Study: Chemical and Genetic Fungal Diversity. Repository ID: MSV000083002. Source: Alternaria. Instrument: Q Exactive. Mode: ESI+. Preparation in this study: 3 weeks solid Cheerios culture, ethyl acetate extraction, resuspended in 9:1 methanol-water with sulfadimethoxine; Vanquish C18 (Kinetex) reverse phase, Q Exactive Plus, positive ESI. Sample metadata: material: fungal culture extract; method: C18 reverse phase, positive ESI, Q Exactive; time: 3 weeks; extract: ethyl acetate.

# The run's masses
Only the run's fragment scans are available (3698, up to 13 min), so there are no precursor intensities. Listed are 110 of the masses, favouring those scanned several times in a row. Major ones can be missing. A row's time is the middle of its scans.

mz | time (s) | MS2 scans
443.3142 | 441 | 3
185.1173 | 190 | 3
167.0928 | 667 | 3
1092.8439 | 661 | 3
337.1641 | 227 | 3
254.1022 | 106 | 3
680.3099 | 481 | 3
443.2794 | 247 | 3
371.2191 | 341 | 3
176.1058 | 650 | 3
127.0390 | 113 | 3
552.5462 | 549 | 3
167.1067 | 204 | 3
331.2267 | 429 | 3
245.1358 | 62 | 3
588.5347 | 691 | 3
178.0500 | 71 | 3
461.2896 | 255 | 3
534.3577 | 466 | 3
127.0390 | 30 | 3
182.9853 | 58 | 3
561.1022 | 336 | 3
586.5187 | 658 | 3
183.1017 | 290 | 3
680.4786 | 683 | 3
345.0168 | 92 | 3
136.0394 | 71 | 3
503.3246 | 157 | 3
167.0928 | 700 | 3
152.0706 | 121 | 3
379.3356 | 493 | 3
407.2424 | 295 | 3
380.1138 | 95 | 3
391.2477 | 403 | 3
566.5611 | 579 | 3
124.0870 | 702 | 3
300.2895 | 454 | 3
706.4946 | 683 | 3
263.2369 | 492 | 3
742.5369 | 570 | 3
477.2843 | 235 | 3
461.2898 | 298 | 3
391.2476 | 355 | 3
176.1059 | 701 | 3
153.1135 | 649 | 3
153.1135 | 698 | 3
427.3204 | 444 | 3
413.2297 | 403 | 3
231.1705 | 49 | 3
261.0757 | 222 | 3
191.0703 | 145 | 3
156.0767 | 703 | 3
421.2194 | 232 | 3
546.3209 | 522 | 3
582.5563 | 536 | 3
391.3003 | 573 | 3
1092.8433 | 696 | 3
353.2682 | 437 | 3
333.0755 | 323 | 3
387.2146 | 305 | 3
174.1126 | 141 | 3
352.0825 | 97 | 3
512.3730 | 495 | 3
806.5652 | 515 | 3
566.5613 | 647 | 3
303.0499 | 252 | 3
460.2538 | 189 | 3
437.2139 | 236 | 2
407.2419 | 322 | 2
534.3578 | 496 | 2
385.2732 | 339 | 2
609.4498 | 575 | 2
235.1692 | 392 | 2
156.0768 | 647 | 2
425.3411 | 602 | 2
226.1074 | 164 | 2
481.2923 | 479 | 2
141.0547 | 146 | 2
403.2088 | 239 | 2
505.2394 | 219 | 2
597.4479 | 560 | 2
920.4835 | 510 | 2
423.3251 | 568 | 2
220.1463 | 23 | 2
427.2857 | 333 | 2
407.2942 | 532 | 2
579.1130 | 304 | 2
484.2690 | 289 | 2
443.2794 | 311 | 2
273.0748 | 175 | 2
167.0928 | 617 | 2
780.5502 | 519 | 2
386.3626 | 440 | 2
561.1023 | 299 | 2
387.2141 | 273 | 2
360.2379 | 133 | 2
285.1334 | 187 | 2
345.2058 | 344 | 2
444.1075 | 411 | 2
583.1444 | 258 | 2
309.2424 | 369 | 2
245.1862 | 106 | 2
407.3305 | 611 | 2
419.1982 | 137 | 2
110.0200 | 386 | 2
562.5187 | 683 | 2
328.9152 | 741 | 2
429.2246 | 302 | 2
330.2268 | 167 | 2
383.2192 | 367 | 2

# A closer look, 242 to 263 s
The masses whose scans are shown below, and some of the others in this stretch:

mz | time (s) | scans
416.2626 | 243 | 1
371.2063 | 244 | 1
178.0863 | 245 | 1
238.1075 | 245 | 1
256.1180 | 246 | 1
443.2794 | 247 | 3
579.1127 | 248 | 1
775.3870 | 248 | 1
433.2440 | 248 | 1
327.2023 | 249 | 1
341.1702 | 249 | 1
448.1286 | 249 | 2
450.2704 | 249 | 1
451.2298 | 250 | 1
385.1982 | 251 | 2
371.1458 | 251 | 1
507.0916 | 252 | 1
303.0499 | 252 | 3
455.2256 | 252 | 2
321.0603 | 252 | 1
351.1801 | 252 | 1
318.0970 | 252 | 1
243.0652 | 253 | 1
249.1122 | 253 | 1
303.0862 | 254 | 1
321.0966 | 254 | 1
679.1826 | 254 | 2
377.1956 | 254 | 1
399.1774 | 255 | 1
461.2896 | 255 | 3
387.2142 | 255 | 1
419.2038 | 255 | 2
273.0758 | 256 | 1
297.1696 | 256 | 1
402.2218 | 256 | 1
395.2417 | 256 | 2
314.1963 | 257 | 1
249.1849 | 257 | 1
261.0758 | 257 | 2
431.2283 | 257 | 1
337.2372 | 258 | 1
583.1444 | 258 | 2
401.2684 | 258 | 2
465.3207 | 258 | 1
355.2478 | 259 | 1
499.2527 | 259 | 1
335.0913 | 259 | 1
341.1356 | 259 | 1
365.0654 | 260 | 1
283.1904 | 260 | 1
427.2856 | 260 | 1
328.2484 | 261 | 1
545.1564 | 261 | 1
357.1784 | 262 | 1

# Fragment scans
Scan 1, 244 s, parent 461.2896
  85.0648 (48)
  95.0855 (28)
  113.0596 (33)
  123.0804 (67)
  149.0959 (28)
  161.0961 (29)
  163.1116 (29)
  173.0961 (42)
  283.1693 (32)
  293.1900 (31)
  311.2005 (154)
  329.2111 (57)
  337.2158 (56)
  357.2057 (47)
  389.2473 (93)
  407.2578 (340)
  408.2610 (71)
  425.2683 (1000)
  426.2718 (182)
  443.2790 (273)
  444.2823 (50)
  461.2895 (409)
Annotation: Composition C27H41O6+; not identified further. Class: Steroids and steroid derivatives.
Peaks: 85.0648 = C5H9O+; 123.0804 = C8H11O+; 173.0961 = C12H13O+; 311.2005 = C21H27O2+; 329.2111 = C21H29O3+; 357.2057 = C22H29O4+; 389.2473 = C27H33O2+; 407.2578 = C27H35O3+; 425.2683 = C27H37O4+; 443.2790 = C27H39O5+; 461.2895 = C27H41O6+ (precursor)

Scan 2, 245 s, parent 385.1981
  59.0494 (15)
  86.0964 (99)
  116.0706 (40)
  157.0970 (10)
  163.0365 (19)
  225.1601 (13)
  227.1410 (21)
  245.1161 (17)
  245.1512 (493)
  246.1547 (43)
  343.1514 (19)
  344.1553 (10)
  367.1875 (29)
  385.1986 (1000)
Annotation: Fragments with one fitting formula: 116.0706 C5H10NO2+, 86.0964 C5H12N+. Commonly read as 86.0964 (leucine or isoleucine immonium), though other structures fit. No confident formula. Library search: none.

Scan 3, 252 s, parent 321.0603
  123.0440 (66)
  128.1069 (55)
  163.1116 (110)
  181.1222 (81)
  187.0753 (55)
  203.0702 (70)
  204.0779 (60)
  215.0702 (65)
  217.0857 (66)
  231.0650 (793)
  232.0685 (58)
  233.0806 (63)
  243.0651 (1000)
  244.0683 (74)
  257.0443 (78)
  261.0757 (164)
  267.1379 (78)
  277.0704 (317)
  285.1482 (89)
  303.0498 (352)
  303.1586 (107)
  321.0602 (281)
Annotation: Ion C15H13O8+, likely [M+H]+ of C15H12O8; structure open.
Peaks: 123.0440 = C7H7O2+; 187.0753 = C12H11O2+; 203.0702 = C12H11O3+; 215.0702 = C13H11O3+; 231.0650 = C13H11O4+; 233.0806 = C13H13O4+; 243.0651 = C14H11O4+; 257.0443 = C14H9O5+; 277.0704 = C14H13O6+; 303.0498 = C15H11O7+; 321.0602 = C15H13O8+ (precursor)

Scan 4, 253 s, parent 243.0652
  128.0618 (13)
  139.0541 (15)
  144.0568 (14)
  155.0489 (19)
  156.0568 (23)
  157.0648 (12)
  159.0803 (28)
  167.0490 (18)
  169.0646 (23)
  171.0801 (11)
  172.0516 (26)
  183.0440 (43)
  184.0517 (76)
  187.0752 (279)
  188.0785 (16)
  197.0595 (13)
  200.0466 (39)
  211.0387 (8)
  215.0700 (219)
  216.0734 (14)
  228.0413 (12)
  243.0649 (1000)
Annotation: Composition C14H11O4+; not identified further.
Peaks: 139.0541 = C11H7+; 155.0489 = C11H7O+; 157.0648 = C11H9O+; 159.0803 = C11H11O+; 167.0490 = C12H7O+; 169.0646 = C12H9O+; 183.0440 = C12H7O2+; 184.0517 = C12H8O2+•; 187.0752 = C12H11O2+; 197.0595 = C13H9O2+; 200.0466 = C12H8O3+•; 215.0700 = C13H11O3+; 243.0649 = C14H11O4+ (precursor)

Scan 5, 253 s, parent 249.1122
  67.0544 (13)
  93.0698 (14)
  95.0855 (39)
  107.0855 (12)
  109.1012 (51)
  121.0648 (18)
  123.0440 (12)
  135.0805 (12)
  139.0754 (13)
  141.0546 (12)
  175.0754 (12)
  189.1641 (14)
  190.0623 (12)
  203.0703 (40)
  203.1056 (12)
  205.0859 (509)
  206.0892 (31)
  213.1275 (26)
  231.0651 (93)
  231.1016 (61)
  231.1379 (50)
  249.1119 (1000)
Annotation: Composition C14H17O4+; not identified further.
Peaks: 95.0855 = C7H11+; 109.1012 = C8H13+; 203.0703 = C12H11O3+; 205.0859 = C12H13O3+; 231.1016 = C14H15O3+; 249.1119 = C14H17O4+ (precursor)

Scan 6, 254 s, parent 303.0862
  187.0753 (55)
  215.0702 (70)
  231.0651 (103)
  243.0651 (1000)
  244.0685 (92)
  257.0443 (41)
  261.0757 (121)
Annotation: Composition C16H15O6+; not identified further.
Peaks: 187.0753 = C12H11O2+; 215.0702 = C13H11O3+; 231.0651 = C13H11O4+; 243.0651 = C14H11O4+; 257.0443 = C14H9O5+; 261.0757 = C14H13O5+

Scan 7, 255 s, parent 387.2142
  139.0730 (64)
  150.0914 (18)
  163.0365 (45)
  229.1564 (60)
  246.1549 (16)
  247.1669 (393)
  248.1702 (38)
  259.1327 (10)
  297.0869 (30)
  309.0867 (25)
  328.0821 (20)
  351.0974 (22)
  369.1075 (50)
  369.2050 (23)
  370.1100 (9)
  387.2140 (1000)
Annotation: Ion C21H32NaO5+, likely [M+Na]+ of C21H32O5; structure open. Class: Prenol lipids.
Possible structures for C21H32O5 [M+Na]+ (probability): Tricycloalternarene E, CC(CO)CCCC(C)C1=CCC2(C)OC3=C(CC12O)C(=O)C(O)CC3 (0.04); Tricycloalternarene 6a, CC(CCC(O)C(C)(C)O)C1=CCC2(C)OC3=C(CC12)C(=O)CCC3O (0.03); Tricycloalternarene 6b, CC(CCC(O)C(C)(C)O)C1=CCC2(C)OC3=C(CC12)C(=O)C(O)CC3 (0.03); other (0.90)
Peaks: 139.0730 = C6H12NaO2+; 163.0365 = C7H8NaO3+; 229.1564 = C14H22NaO+; 247.1669 = C14H24NaO2+; 387.2140 = C21H32NaO5+ (precursor)

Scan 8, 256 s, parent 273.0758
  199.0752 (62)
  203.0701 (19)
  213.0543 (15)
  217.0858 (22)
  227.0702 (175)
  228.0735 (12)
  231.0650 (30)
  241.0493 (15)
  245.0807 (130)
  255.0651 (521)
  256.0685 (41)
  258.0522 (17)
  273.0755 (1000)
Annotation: Composition C15H13O5+; not identified further.
Peaks: 199.0752 = C13H11O2+; 217.0858 = C13H13O3+; 227.0702 = C14H11O3+; 231.0650 = C13H11O4+; 245.0807 = C14H13O4+; 255.0651 = C15H11O4+; 273.0755 = C15H13O5+ (precursor)

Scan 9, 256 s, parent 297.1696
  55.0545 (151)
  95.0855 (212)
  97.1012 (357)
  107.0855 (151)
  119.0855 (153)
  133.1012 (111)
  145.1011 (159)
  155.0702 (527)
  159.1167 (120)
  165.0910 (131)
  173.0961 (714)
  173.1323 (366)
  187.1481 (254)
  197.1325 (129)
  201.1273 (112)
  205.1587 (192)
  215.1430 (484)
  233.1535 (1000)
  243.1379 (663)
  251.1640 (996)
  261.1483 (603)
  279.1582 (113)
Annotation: Composition C16H25O5+; not identified further.
Peaks: 55.0545 = C4H7+; 95.0855 = C7H11+; 97.1012 = C7H13+; 107.0855 = C8H11+; 119.0855 = C9H11+; 133.1012 = C10H13+; 145.1011 = C11H13+; 155.0702 = C8H11O3+; 159.1167 = C12H15+; 165.0910 = C10H13O2+; 173.1323 = C13H17+; 187.1481 = C14H19+; 197.1325 = C15H17+; 201.1273 = C14H17O+; 205.1587 = C14H21O+; 215.1430 = C15H19O+; 233.1535 = C15H21O2+; 243.1379 = C16H19O2+; 251.1640 = C15H23O3+; 261.1483 = C16H21O3+; 279.1582 = C16H23O4+

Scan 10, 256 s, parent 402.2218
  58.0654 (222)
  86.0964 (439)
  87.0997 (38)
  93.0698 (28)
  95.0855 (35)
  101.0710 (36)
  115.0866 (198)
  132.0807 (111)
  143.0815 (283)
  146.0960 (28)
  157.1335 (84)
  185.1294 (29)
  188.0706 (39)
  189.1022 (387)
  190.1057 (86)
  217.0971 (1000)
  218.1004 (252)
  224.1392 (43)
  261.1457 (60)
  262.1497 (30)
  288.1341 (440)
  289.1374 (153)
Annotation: Tentative composition C21H29N4O4+. What was isolated is the M+1 isotope of that ion.

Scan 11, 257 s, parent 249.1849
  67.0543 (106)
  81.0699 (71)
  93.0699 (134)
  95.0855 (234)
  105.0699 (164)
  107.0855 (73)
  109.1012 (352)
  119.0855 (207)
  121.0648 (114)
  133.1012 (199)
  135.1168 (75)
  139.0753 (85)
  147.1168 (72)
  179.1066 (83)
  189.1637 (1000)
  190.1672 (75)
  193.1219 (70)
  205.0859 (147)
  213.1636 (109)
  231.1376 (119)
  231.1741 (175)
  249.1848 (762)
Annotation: Composition C16H25O2+; not identified further.
Peaks: 67.0543 = C5H7+; 81.0699 = C6H9+; 93.0699 = C7H9+; 95.0855 = C7H11+; 105.0699 = C8H9+; 107.0855 = C8H11+; 109.1012 = C8H13+; 119.0855 = C9H11+; 121.0648 = C8H9O+; 133.1012 = C10H13+; 135.1168 = C10H15+; 139.0753 = C8H11O2+; 147.1168 = C11H15+; 179.1066 = C11H15O2+; 189.1637 = C14H21+; 193.1219 = C12H17O2+; 213.1636 = C16H21+; 231.1741 = C16H23O+; 249.1848 = C16H25O2+ (precursor)

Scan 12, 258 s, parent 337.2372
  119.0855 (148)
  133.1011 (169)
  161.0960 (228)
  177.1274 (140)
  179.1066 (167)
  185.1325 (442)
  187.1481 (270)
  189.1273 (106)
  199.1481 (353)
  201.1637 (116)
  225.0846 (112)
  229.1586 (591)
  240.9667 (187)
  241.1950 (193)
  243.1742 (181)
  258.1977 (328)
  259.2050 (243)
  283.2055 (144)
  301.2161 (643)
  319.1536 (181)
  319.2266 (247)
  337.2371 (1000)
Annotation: Ion C20H33O4+, likely [M+H]+ of C20H32O4; structure open.
Peaks: 119.0855 = C9H11+; 133.1011 = C10H13+; 161.0960 = C11H13O+; 177.1274 = C12H17O+; 179.1066 = C11H15O2+; 185.1325 = C14H17+; 187.1481 = C14H19+; 189.1273 = C13H17O+; 201.1637 = C15H21+; 241.1950 = C18H25+; 243.1742 = C17H23O+; 258.1977 = C18H26O+•; 259.2050 = C18H27O+; 283.2055 = C20H27O+; 301.2161 = C20H29O2+; 319.2266 = C20H31O3+; 337.2371 = C20H33O4+ (precursor)

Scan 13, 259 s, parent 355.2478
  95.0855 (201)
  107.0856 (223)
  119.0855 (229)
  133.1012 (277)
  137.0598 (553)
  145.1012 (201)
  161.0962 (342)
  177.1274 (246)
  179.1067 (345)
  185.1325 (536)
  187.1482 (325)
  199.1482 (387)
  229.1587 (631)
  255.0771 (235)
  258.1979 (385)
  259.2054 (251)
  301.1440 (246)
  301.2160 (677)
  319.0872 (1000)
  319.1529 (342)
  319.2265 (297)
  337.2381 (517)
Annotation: Ion C20H35O5+, likely [M+H]+ of C20H34O5; structure open.
Peaks: 95.0855 = C7H11+; 107.0856 = C8H11+; 119.0855 = C9H11+; 133.1012 = C10H13+; 137.0598 = C8H9O2+; 145.1012 = C11H13+; 161.0962 = C11H13O+; 177.1274 = C12H17O+; 179.1067 = C11H15O2+; 185.1325 = C14H17+; 187.1482 = C14H19+; 258.1979 = C18H26O+•; 259.2054 = C18H27O+; 301.2160 = C20H29O2+; 319.2265 = C20H31O3+; 337.2381 = C20H33O4+

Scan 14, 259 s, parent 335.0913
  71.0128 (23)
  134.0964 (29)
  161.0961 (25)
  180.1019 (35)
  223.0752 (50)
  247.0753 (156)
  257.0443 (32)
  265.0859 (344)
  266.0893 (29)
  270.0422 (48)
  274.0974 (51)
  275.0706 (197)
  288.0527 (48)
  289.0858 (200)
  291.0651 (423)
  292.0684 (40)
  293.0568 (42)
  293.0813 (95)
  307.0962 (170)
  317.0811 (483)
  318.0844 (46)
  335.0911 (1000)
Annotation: Composition C20H15O5+; not identified further.
Peaks: 71.0128 = C3H3O2+; 223.0752 = C15H11O2+; 247.0753 = C17H11O2+; 257.0443 = C14H9O5+; 265.0859 = C17H13O3+; 275.0706 = C18H11O3+; 289.0858 = C19H13O3+; 291.0651 = C18H11O4+; 293.0813 = C18H13O4+; 307.0962 = C19H15O4+; 317.0811 = C20H13O4+; 335.0911 = C20H15O5+ (precursor)

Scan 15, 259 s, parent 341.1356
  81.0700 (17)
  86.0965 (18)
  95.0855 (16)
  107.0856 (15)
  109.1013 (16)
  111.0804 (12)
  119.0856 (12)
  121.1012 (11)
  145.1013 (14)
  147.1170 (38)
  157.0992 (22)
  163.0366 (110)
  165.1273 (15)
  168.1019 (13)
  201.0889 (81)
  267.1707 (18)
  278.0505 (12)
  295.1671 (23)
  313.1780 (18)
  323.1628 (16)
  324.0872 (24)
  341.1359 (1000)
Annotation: Fragments with one fitting formula: 165.1273 C11H17O+, 147.1170 C11H15+, 145.1013 C11H13+, 119.0856 C9H11+, 111.0804 C7H11O+, 109.1013 C8H13+, 107.0856 C8H11+, 95.0855 C7H11+, 86.0965 C5H12N+, 81.0700 C6H9+. Commonly read as 86.0965 (leucine or isoleucine immonium), though other structures fit. No confident formula. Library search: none.

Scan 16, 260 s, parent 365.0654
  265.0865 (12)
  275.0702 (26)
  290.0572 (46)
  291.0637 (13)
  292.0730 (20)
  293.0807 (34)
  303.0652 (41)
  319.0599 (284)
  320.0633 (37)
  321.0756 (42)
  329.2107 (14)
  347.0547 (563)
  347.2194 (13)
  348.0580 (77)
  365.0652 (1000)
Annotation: Composition C20H13O7+; not identified further.
Peaks: 275.0702 = C18H11O3+; 293.0807 = C18H13O4+; 303.0652 = C19H11O4+; 319.0599 = C19H11O5+; 321.0756 = C19H13O5+; 347.0547 = C20H11O6+; 365.0652 = C20H13O7+ (precursor)

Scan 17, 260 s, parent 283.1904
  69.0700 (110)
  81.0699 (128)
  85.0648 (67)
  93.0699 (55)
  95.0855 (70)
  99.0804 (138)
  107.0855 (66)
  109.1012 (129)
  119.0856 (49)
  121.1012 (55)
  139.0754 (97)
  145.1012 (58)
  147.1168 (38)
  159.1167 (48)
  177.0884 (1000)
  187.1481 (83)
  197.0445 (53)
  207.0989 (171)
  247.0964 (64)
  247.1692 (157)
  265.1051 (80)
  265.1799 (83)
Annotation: Ion C16H27O4+, likely [M+H]+ of C16H26O4; structure open. Much of the strong signal is not assigned to this ion.

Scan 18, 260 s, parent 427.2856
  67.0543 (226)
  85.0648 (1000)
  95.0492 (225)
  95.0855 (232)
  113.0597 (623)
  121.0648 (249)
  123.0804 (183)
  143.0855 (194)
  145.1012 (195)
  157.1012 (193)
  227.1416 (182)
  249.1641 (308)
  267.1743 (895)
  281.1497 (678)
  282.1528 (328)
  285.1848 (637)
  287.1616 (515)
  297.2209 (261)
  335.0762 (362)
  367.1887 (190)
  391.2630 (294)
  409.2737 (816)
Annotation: Fragments with one fitting formula: 157.1012 C12H13+, 145.1012 C11H13+, 143.0855 C11H11+, 123.0804 C8H11O+, 121.0648 C8H9O+, 113.0597 C6H9O2+, 95.0855 C7H11+, 95.0492 C6H7O+, 85.0648 C5H9O+, 67.0543 C5H7+. No confident formula. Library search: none.

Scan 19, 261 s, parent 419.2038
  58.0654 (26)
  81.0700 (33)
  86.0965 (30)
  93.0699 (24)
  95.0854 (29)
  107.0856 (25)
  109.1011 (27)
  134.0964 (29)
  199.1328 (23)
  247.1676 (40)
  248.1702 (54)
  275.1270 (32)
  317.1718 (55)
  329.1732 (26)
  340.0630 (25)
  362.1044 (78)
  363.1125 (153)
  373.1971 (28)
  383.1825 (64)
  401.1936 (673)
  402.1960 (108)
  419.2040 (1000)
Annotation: Ion C21H32NaO7+, likely [M+Na]+ of C21H32O7; structure open.
Peaks: 81.0700 = C6H9+; 95.0854 = C7H11+; 109.1011 = C8H13+; 247.1676 = C14H24NaO2+; 275.1270 = C16H19O4+; 317.1718 = C17H26NaO4+; 401.1936 = C21H30NaO6+; 419.2040 = C21H32NaO7+ (precursor)

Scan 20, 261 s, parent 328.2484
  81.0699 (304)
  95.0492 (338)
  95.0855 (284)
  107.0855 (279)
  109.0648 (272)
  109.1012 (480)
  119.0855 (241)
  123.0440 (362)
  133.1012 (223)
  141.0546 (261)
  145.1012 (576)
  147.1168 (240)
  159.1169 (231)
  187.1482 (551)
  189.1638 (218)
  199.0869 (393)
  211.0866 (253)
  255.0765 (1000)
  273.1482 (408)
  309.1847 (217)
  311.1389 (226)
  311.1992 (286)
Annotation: Composition C18H34NO4+; not identified further. A better scan would help confirm this.
Peaks: 81.0699 = C6H9+; 95.0492 = C6H7O+; 95.0855 = C7H11+; 107.0855 = C8H11+; 109.0648 = C7H9O+; 109.1012 = C8H13+; 119.0855 = C9H11+; 123.0440 = C7H7O2+; 133.1012 = C10H13+; 141.0546 = C7H9O3+; 145.1012 = C11H13+; 147.1168 = C11H15+; 159.1169 = C12H15+

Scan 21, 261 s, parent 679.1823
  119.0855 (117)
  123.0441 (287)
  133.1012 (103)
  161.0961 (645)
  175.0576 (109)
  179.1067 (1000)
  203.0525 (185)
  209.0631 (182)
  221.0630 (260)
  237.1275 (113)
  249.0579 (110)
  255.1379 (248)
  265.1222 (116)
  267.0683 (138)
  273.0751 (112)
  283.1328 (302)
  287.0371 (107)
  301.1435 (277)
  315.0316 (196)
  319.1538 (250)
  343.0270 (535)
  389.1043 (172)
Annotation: Fragments with one fitting formula: 133.1012 C10H13+, 123.0441 C7H7O2+, 119.0855 C9H11+. No confident formula. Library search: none.

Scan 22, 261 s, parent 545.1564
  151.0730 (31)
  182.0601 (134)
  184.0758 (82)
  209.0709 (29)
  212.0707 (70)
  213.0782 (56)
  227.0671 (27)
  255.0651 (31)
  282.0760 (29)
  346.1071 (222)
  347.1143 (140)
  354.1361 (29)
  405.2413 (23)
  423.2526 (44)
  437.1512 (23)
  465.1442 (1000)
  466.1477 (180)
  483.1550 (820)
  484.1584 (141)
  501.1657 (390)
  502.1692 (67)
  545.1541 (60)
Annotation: Neutral losses: CO2 to 501.1657. Tentative formulas, best first: C30H29N2O4S2+, score 0.08. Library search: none.

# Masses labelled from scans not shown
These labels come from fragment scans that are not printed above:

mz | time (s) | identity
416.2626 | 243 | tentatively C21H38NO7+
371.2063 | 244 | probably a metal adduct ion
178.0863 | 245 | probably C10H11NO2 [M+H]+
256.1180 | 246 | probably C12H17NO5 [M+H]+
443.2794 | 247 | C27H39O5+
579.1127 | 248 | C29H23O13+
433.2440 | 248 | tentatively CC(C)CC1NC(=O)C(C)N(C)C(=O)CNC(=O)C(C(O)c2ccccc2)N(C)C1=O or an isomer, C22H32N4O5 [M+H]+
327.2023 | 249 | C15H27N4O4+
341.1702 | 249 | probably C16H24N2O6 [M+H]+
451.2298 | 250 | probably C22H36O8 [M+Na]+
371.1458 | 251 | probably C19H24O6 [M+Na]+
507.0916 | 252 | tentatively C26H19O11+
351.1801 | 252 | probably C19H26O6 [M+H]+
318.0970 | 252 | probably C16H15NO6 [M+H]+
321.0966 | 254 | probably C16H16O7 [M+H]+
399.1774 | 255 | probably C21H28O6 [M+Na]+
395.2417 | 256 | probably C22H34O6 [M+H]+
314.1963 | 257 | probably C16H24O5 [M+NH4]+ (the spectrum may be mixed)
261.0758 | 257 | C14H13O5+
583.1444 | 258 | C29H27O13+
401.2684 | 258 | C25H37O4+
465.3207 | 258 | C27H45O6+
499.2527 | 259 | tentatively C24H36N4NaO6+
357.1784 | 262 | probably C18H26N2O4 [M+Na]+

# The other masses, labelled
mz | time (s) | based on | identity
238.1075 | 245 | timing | probably [M+H-H2O]+ of the molecule that gives 256.1180 (C12H17NO5)
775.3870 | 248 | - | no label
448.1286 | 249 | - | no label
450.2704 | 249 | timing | probably [M+NH4]+ of the molecule that gives 433.2440 (C22H32N4O5)
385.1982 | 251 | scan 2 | no label
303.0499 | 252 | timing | probably [M+H-H2O]+ of the molecule that gives 321.0603 (C15H12O8)
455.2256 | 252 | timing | probably [M+Na]+ of the molecule that gives 433.2440 (C22H32N4O5)
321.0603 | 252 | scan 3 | probably C15H12O8 [M+H]+
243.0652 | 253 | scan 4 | C14H11O4+
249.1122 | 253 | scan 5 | C14H17O4+
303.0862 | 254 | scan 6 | C16H15O6+
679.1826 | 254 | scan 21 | no label
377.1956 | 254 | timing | probably [M+H]+ of the molecule that gives 399.1774 (C21H28O6)
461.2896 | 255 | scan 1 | C27H41O6+
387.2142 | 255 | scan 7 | probably C21H32O5 [M+Na]+
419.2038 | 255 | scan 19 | probably C21H32O7 [M+Na]+
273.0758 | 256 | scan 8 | C15H13O5+
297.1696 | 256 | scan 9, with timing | probably [M+H]+ of the molecule that gives 314.1963 (C16H24O5)
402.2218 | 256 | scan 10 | perhaps an isotope peak of C21H29N4O4+
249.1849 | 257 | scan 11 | C16H25O2+
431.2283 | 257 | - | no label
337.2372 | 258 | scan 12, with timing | probably [M+H-H2O]+ of the molecule that gives 355.2478 (C20H34O5)
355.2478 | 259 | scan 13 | probably C20H34O5 [M+H]+
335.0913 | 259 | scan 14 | C20H15O5+
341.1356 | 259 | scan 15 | no label
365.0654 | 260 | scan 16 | C20H13O7+
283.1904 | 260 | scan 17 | probably C16H26O4 [M+H]+ (the spectrum may be mixed)
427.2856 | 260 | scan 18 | no label
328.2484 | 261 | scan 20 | probably C18H34NO4+
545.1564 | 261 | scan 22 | no label

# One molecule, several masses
- At 246 s, 2 masses probably come from one molecule, C12H17NO5: 256.1180 [M+H]+ and 238.1075 [M+H-H2O]+.
- At 248 s, 3 masses probably come from one molecule, tentatively CC(C)CC1NC(=O)C(C)N(C)C(=O)CNC(=O)C(C(O)c2ccccc2)N(C)C1=O or an isomer (C22H32N4O5): 433.2440 [M+H]+, 455.2256 [M+Na]+ and 450.2704 [M+NH4]+.
- At 252 s, 2 masses probably come from one molecule, C15H12O8: 321.0603 [M+H]+ and 303.0499 [M+H-H2O]+.
- At 255 s, 2 masses probably come from one molecule, C21H28O6: 399.1774 [M+Na]+ and 377.1956 [M+H]+.
- At 257 s, 2 masses probably come from one molecule, C16H24O5: 314.1963 [M+NH4]+ and 297.1696 [M+H]+.
- At 259 s, 2 masses probably come from one molecule, C20H34O5: 355.2478 [M+H]+ and 337.2372 [M+H-H2O]+.